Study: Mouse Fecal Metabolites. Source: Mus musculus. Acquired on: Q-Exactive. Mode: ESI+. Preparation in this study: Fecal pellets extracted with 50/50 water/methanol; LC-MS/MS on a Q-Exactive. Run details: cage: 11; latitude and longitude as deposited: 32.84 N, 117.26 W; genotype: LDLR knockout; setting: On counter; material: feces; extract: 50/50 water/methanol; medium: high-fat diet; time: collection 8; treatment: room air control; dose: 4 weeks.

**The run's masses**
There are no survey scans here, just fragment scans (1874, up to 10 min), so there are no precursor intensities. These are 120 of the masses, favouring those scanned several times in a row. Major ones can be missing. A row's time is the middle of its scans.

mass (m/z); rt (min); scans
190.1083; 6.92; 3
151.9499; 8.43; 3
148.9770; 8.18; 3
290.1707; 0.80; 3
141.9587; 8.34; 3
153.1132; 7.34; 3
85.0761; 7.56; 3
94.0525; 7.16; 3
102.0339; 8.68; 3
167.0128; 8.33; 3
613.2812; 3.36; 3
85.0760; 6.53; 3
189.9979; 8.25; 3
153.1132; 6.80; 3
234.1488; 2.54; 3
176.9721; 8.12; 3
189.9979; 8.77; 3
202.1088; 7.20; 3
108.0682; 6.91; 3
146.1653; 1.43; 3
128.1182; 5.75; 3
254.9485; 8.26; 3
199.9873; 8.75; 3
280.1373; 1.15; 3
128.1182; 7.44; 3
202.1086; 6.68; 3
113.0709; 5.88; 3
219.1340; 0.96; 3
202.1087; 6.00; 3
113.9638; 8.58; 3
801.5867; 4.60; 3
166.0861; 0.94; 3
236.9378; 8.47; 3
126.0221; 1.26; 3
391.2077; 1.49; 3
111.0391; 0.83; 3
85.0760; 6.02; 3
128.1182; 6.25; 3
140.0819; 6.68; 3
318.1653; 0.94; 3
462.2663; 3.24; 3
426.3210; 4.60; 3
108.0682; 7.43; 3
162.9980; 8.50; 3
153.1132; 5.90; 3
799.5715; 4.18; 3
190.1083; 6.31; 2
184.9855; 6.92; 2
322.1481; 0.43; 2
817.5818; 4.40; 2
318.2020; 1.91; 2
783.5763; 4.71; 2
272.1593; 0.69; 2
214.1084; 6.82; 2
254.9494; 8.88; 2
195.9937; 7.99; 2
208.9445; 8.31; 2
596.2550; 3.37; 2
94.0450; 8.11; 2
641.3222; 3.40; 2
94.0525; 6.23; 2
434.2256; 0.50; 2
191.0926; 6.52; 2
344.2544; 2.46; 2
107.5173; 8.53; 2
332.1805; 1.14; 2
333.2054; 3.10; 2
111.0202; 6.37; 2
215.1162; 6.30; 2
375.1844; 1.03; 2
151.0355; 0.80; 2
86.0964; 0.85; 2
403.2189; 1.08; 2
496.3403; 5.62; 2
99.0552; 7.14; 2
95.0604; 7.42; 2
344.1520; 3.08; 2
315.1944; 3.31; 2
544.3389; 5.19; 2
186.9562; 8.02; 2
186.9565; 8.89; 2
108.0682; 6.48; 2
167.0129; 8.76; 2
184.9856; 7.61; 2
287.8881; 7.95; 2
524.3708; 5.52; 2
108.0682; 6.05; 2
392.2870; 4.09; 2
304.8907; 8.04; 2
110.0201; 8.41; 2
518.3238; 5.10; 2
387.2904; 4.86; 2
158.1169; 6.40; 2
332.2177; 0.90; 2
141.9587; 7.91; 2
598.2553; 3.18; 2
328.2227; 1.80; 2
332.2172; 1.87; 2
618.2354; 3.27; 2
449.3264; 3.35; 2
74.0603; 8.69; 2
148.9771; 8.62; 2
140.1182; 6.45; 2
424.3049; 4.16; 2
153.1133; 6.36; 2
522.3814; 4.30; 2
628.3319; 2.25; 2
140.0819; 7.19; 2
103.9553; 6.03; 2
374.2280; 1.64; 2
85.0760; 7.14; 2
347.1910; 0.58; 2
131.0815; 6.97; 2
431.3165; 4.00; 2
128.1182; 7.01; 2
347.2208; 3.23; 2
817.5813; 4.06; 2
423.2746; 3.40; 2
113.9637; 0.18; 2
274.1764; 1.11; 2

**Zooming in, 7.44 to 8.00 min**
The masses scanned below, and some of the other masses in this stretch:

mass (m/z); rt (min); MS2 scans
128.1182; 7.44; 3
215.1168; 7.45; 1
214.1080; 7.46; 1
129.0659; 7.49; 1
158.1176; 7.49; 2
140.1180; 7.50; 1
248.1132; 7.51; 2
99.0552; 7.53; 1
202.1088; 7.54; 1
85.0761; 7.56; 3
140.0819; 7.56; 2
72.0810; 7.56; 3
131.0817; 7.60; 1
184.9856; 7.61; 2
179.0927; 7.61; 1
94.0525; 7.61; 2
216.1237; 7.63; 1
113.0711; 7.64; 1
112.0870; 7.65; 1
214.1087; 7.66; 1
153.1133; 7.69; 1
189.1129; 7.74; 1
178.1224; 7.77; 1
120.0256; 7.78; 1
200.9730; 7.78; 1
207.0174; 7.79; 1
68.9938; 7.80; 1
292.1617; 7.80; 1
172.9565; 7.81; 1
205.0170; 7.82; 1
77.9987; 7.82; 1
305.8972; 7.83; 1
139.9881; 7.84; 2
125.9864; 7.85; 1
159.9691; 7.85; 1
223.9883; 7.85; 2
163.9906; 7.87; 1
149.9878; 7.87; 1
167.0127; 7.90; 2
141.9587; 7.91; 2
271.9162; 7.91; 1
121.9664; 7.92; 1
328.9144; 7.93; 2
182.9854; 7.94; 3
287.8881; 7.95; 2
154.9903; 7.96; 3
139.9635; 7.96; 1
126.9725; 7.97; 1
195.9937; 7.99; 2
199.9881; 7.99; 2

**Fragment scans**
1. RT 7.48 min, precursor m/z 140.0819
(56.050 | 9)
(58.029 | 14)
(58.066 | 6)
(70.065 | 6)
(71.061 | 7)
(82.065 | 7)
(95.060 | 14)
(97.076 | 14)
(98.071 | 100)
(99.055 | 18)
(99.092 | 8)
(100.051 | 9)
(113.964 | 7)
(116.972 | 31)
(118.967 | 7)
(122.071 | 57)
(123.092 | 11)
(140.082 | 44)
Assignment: C6H10N3O+; most likely C6H9N3O as [M+H]+. No structure assigned. (p = 0.85).
Annotated peaks: 56.050 = C3H6N+ (C3H4N2O lost) | 58.029 = C2H4NO+ (C4H6N2 lost) | 58.066 = C3H8N+ (C3H2N2O lost) | 70.065 = C4H8N+ (C2H2N2O lost) | 71.061 = C3H7N2+ (C3H3NO lost) | 82.065 = C5H8N+ (CH2N2O lost) | 95.060 = C5H7N2+ (CH3NO lost) | 97.076 = C5H9N2+ (HNCO lost) | 98.071 = C4H8N3+ (C2H2O lost) | 99.055 = C4H7N2O+ (C2H3N lost) | 100.051 = C3H6N3O+ (C3H4 lost) | 122.071 = C6H8N3+ (H2O lost) | 140.082 = C6H10N3O+ (precursor)

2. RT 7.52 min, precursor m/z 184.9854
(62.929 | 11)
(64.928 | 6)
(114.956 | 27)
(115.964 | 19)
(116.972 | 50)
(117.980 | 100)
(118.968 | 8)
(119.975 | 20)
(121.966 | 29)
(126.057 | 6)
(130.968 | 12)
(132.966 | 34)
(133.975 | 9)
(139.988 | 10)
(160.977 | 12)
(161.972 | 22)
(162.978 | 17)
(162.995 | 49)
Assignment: Reads as inorganic or metal-containing ion. (p = 0.80)

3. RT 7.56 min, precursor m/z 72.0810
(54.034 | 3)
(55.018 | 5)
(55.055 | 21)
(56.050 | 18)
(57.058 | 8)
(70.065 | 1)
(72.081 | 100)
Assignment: C4H10N+; most likely C4H9N as [M+H]+. No structure assigned. (p = 0.91).
Chance of each structure for C4H9N [M+H]+: Pyrrolidine, C1CCNC1: 0.26 | 3-Buten-1-amine, C=CCCN: 0.08 | cyclopropyl(methanidyl)azanium, [CH2-][NH2+]C1CC1: 0.03 | other: 0.63
Annotated peaks: 55.055 = C4H7+ (NH3 lost) | 56.050 = C3H6N+ (CH4 lost) | 72.081 = C4H10N+ (precursor)

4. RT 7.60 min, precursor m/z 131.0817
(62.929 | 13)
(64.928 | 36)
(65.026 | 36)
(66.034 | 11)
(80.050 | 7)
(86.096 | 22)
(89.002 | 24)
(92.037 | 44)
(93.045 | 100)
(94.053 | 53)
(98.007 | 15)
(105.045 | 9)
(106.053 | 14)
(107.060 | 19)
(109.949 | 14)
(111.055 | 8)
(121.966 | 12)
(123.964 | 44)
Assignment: Tentative composition C5H11N2O2+.

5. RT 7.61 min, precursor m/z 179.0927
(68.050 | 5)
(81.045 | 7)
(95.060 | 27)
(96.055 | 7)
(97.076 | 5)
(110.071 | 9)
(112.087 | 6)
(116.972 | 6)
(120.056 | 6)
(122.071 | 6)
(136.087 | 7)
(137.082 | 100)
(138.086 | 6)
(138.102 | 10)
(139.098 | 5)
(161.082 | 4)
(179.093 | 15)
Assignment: C8H11N4O+; most likely C8H10N4O as [M+H]+. No structure assigned. (p = 0.85).
Annotated peaks: 68.050 = C4H6N+ | 81.045 = C4H5N2+ (C4H6N2O lost) | 95.060 = C5H7N2+ (C3H4N2O lost) | 96.055 = C4H6N3+ (C4H5NO lost) | 97.076 = C5H9N2+ (C3H2N2O lost) | 110.071 = C5H8N3+ (C3H3NO lost) | 112.087 = C5H10N3+ (C3HNO lost) | 120.056 = C6H6N3+ (C2H5NO lost) | 122.071 = C6H8N3+ (C2H3NO lost) | 136.087 = C7H10N3+ (HNCO lost) | 137.082 = C6H9N4+ (C2H2O lost) | 161.082 = C8H9N4+ (H2O lost) | 179.093 = C8H11N4O+ (precursor)

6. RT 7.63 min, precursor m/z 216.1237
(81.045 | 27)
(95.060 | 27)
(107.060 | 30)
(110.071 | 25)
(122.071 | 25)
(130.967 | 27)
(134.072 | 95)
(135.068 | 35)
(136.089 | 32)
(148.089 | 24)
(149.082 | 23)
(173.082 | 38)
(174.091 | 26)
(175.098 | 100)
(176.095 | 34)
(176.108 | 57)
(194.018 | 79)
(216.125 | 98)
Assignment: The ion is C11H14N5+. This scan alone may not settle the call. (p = 0.93).
Annotated peaks: 81.045 = C4H5N2+ | 95.060 = C5H7N2+ | 107.060 = C6H7N2+ | 110.071 = C5H8N3+ | 122.071 = C6H8N3+ (C5H6N2 lost) | 134.072 = C7H8N3+ (C4H6N2 lost) | 149.082 = C7H9N4+ (C4H5N lost) | 173.082 = C9H9N4+ (C2H5N lost) | 175.098 = C9H11N4+ (C2H3N lost) | 216.125 = C11H14N5+ (precursor)

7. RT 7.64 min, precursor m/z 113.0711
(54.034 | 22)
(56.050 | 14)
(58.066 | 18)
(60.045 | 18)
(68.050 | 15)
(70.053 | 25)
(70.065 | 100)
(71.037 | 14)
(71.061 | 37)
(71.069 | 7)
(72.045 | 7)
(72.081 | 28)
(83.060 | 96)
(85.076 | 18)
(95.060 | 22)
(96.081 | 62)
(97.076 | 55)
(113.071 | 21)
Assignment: C5H9N2O+; most likely C5H8N2O as [M+H]+. No structure assigned. (p = 0.77).
Annotated peaks: 54.034 = C3H4N+ (C2H5NO lost) | 56.050 = C3H6N+ (C2H3NO lost) | 58.066 = C3H8N+ (C2HNO lost) | 60.045 = C2H6NO+ (C3H3N lost) | 68.050 = C4H6N+ (CH3NO lost) | 70.065 = C4H8N+ (HNCO lost) | 71.061 = C3H7N2+ (C2H2O lost) | 72.045 = C3H6NO+ (C2H3N lost) | 83.060 = C4H7N2+ (CH2O lost) | 85.076 = C4H9N2+ (CO lost) | 95.060 = C5H7N2+ (H2O lost) | 113.071 = C5H9N2O+ (precursor)

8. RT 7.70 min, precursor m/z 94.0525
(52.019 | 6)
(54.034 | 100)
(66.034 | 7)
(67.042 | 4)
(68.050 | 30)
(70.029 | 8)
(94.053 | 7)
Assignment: By mass alone: 66.034 C4H4N+, 54.034 C3H4N+, 52.019 C3H2N+. No formula scored well. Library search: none.

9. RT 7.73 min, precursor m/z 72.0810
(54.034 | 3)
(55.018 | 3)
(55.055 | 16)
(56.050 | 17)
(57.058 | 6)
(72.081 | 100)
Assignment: C4H10N+; most likely C4H9N as [M+H]+. No structure assigned. (p = 0.91).
Chance of each structure for C4H9N [M+H]+: Pyrrolidine, C1CCNC1: 0.43 | 3-Buten-1-amine, C=CCCN: 0.08 | cyclopropyl(methanidyl)azanium, [CH2-][NH2+]C1CC1: 0.03 | other: 0.46
Annotated peaks: 55.055 = C4H7+ (NH3 lost) | 56.050 = C3H6N+ (CH4 lost) | 72.081 = C4H10N+ (precursor)

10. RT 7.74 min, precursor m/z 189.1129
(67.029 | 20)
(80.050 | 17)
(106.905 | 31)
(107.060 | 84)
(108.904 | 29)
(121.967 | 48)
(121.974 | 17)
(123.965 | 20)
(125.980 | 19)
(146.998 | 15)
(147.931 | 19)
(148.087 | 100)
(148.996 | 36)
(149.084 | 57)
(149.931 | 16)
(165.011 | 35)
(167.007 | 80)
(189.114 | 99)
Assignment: Tentative composition C10H13N4+. This scan alone may not settle the call. Much of the strong signal is not assigned to this ion.

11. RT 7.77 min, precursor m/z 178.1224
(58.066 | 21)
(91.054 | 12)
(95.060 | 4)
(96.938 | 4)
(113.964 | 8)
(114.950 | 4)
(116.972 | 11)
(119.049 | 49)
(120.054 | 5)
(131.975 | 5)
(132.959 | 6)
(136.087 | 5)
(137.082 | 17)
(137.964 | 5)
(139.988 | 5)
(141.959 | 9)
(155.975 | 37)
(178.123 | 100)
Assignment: C11H16NO+; most likely C11H16NO as [M]+. No structure assigned. (p = 0.80).
Chance of each structure for C11H16NO [M]+: trimethyl(phenacyl)azanium, C[N+](C)(C)CC(=O)c1ccccc1: 0.25 | (3-formylphenyl)methyl-trimethylazanium, C[N+](C)(C)Cc1cccc(C=O)c1: 0.04 | (2-formylphenyl)methyl-trimethylazanium, C[N+](C)(C)Cc1ccccc1C=O: 0.03 | other: 0.68
Annotated peaks: 58.066 = C3H8N+ | 91.054 = C7H7+ (C4H9NO lost) | 119.049 = C8H7O+ (C3H9N lost) | 178.123 = C11H16NO+ (precursor)

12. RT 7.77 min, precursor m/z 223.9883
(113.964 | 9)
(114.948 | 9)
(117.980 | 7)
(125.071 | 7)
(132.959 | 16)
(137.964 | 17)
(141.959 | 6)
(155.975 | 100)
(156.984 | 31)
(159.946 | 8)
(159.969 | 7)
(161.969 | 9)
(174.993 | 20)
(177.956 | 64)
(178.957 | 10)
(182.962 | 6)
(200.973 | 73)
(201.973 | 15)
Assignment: Reads as inorganic or metal-containing ion. (p = 0.80)

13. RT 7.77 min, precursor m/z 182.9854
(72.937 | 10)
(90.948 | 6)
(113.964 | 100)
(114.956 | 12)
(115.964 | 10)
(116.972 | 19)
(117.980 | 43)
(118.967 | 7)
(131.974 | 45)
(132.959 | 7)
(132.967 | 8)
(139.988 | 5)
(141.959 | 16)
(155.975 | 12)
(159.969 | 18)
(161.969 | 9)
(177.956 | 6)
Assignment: Reads as inorganic or metal-containing ion. (p = 0.80)

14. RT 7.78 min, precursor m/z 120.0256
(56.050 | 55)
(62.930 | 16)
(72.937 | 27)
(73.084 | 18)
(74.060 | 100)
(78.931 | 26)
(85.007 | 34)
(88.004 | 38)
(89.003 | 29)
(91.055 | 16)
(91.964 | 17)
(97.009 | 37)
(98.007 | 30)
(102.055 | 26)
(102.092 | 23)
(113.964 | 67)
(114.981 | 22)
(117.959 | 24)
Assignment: Reads as inorganic or metal-containing ion. This scan alone may not settle the call. (p = 0.78)

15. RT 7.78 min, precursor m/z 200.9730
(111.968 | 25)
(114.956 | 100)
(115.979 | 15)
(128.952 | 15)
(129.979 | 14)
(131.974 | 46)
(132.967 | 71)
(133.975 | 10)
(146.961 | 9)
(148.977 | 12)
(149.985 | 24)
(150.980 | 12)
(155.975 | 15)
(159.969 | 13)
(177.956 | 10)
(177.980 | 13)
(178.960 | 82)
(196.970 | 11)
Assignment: Reads as inorganic or metal-containing ion. (p = 0.80)

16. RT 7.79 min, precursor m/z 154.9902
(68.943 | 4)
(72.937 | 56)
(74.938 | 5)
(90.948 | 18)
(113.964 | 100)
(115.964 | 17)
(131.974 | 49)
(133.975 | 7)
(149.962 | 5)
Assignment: Reads as inorganic or metal-containing ion. (p = 0.80)

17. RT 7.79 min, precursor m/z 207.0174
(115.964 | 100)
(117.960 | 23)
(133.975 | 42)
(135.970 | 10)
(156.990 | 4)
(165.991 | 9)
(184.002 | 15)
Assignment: Reads as inorganic or metal-containing ion. (p = 0.80)

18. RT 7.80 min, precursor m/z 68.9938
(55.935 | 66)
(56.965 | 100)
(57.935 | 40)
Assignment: Reads as inorganic or metal-containing ion. (p = 0.80)

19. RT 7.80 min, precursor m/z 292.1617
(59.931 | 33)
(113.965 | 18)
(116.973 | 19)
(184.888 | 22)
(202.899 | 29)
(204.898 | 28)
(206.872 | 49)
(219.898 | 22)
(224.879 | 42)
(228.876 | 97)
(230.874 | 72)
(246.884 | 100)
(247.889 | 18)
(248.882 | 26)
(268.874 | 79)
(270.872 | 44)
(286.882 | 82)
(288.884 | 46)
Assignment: Reads as inorganic or metal-containing ion. (p = 0.80)

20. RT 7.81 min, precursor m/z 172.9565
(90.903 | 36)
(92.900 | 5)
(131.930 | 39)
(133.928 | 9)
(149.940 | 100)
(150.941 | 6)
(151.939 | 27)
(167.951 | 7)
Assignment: Reads as inorganic or metal-containing ion. (p = 0.80)

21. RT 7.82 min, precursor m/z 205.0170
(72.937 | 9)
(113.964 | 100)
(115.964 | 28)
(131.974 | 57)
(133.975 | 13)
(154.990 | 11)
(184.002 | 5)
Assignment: Reads as inorganic or metal-containing ion. (p = 0.80)

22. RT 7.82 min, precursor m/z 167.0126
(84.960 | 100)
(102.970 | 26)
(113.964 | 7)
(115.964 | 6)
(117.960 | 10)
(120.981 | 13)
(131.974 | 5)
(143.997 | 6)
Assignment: Reads as inorganic or metal-containing ion. (p = 0.80)

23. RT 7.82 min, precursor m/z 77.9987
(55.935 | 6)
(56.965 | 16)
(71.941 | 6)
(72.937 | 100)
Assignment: Reads as inorganic or metal-containing ion. (p = 0.80)

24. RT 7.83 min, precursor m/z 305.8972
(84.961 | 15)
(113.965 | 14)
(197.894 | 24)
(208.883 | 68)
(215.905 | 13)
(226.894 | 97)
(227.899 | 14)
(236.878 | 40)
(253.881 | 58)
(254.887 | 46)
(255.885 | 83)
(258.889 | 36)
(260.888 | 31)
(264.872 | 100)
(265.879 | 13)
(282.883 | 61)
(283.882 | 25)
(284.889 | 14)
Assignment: Reads as inorganic or metal-containing ion. (p = 0.80)

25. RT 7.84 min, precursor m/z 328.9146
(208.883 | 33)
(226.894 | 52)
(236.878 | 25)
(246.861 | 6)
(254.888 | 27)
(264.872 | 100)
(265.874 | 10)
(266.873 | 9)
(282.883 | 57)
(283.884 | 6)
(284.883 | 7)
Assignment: Reads as inorganic or metal-containing ion. (p = 0.80)

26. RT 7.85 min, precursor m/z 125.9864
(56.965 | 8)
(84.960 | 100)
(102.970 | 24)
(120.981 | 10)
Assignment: Likely calcium adduct ion: CaC3H4NO2+. (p = 0.65)

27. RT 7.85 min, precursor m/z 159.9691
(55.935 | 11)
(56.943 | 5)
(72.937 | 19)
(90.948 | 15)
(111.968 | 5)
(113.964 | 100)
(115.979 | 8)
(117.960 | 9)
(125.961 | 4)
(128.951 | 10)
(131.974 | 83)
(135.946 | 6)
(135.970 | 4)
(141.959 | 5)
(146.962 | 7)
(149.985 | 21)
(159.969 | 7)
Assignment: Reads as inorganic or metal-containing ion. (p = 0.80)

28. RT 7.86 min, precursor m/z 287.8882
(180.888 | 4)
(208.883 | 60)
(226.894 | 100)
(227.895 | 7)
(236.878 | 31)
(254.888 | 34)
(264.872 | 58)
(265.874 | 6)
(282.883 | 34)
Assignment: Reads as inorganic or metal-containing ion. (p = 0.80)

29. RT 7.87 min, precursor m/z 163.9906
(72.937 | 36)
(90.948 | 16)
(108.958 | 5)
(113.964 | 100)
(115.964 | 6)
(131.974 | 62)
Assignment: Reads as inorganic or metal-containing ion. (p = 0.80)

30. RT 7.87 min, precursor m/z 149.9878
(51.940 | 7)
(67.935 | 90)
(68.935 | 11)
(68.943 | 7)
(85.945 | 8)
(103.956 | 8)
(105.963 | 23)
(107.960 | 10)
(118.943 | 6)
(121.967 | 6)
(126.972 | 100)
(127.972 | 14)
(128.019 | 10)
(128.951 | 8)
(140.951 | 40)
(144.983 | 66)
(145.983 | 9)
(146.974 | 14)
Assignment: Reads as inorganic or metal-containing ion. (p = 0.80)

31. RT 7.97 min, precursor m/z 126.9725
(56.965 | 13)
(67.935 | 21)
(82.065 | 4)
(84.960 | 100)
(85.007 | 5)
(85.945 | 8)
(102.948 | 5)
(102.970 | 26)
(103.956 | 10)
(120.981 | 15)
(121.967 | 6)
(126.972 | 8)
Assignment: Reads as inorganic or metal-containing ion. (p = 0.80)

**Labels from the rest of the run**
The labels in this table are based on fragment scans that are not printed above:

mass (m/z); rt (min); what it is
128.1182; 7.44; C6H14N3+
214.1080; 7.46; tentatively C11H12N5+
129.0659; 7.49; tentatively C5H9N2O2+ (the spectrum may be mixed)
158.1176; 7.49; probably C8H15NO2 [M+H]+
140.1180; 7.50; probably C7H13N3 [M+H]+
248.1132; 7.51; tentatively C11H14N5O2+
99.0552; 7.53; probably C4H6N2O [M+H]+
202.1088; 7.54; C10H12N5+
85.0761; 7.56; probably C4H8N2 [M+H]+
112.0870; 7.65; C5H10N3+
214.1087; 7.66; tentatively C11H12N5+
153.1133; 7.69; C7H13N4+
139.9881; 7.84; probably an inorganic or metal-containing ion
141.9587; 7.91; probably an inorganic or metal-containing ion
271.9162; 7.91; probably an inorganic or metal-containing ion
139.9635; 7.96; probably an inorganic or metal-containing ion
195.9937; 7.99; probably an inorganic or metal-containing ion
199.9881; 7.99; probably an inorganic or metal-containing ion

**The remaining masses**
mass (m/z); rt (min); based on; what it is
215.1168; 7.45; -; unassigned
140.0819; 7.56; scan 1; probably C6H9N3O [M+H]+
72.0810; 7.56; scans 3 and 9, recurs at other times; probably C4H9N [M+H]+ (perhaps background, or a peak's tail)
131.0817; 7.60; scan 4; tentatively C5H11N2O2+
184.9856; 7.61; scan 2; probably an inorganic or metal-containing ion
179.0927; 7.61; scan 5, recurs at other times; probably C8H10N4O [M+H]+ (perhaps background, or a peak's tail)
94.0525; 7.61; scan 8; unassigned
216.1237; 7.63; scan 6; probably C11H14N5+
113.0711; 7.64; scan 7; probably C5H8N2O [M+H]+
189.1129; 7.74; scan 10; tentatively C10H13N4+ (the spectrum may be mixed)
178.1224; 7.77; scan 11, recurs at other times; probably C11H16NO [M]+ (perhaps background, or a peak's tail)
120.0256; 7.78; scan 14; probably an inorganic or metal-containing ion
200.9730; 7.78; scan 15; probably an inorganic or metal-containing ion
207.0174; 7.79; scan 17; probably an inorganic or metal-containing ion
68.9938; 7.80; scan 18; probably an inorganic or metal-containing ion
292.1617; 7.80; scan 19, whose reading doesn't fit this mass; unassigned
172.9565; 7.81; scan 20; probably an inorganic or metal-containing ion
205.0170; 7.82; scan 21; probably an inorganic or metal-containing ion
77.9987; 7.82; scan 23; probably an inorganic or metal-containing ion
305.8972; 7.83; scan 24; probably an inorganic or metal-containing ion
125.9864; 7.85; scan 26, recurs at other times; probably a calcium adduct ion (perhaps background, or a peak's tail)
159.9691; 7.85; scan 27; probably an inorganic or metal-containing ion
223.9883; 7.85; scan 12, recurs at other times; probably an inorganic or metal-containing ion (perhaps background, or a peak's tail)
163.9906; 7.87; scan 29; probably an inorganic or metal-containing ion
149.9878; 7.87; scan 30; probably an inorganic or metal-containing ion
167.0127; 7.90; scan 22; probably an inorganic or metal-containing ion
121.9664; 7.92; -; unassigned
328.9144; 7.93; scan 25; probably an inorganic or metal-containing ion
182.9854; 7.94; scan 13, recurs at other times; probably an inorganic or metal-containing ion (perhaps background, or a peak's tail)
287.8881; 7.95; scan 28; probably an inorganic or metal-containing ion
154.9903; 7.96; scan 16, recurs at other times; probably an inorganic or metal-containing ion (perhaps background, or a peak's tail)
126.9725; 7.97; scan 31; probably an inorganic or metal-containing ion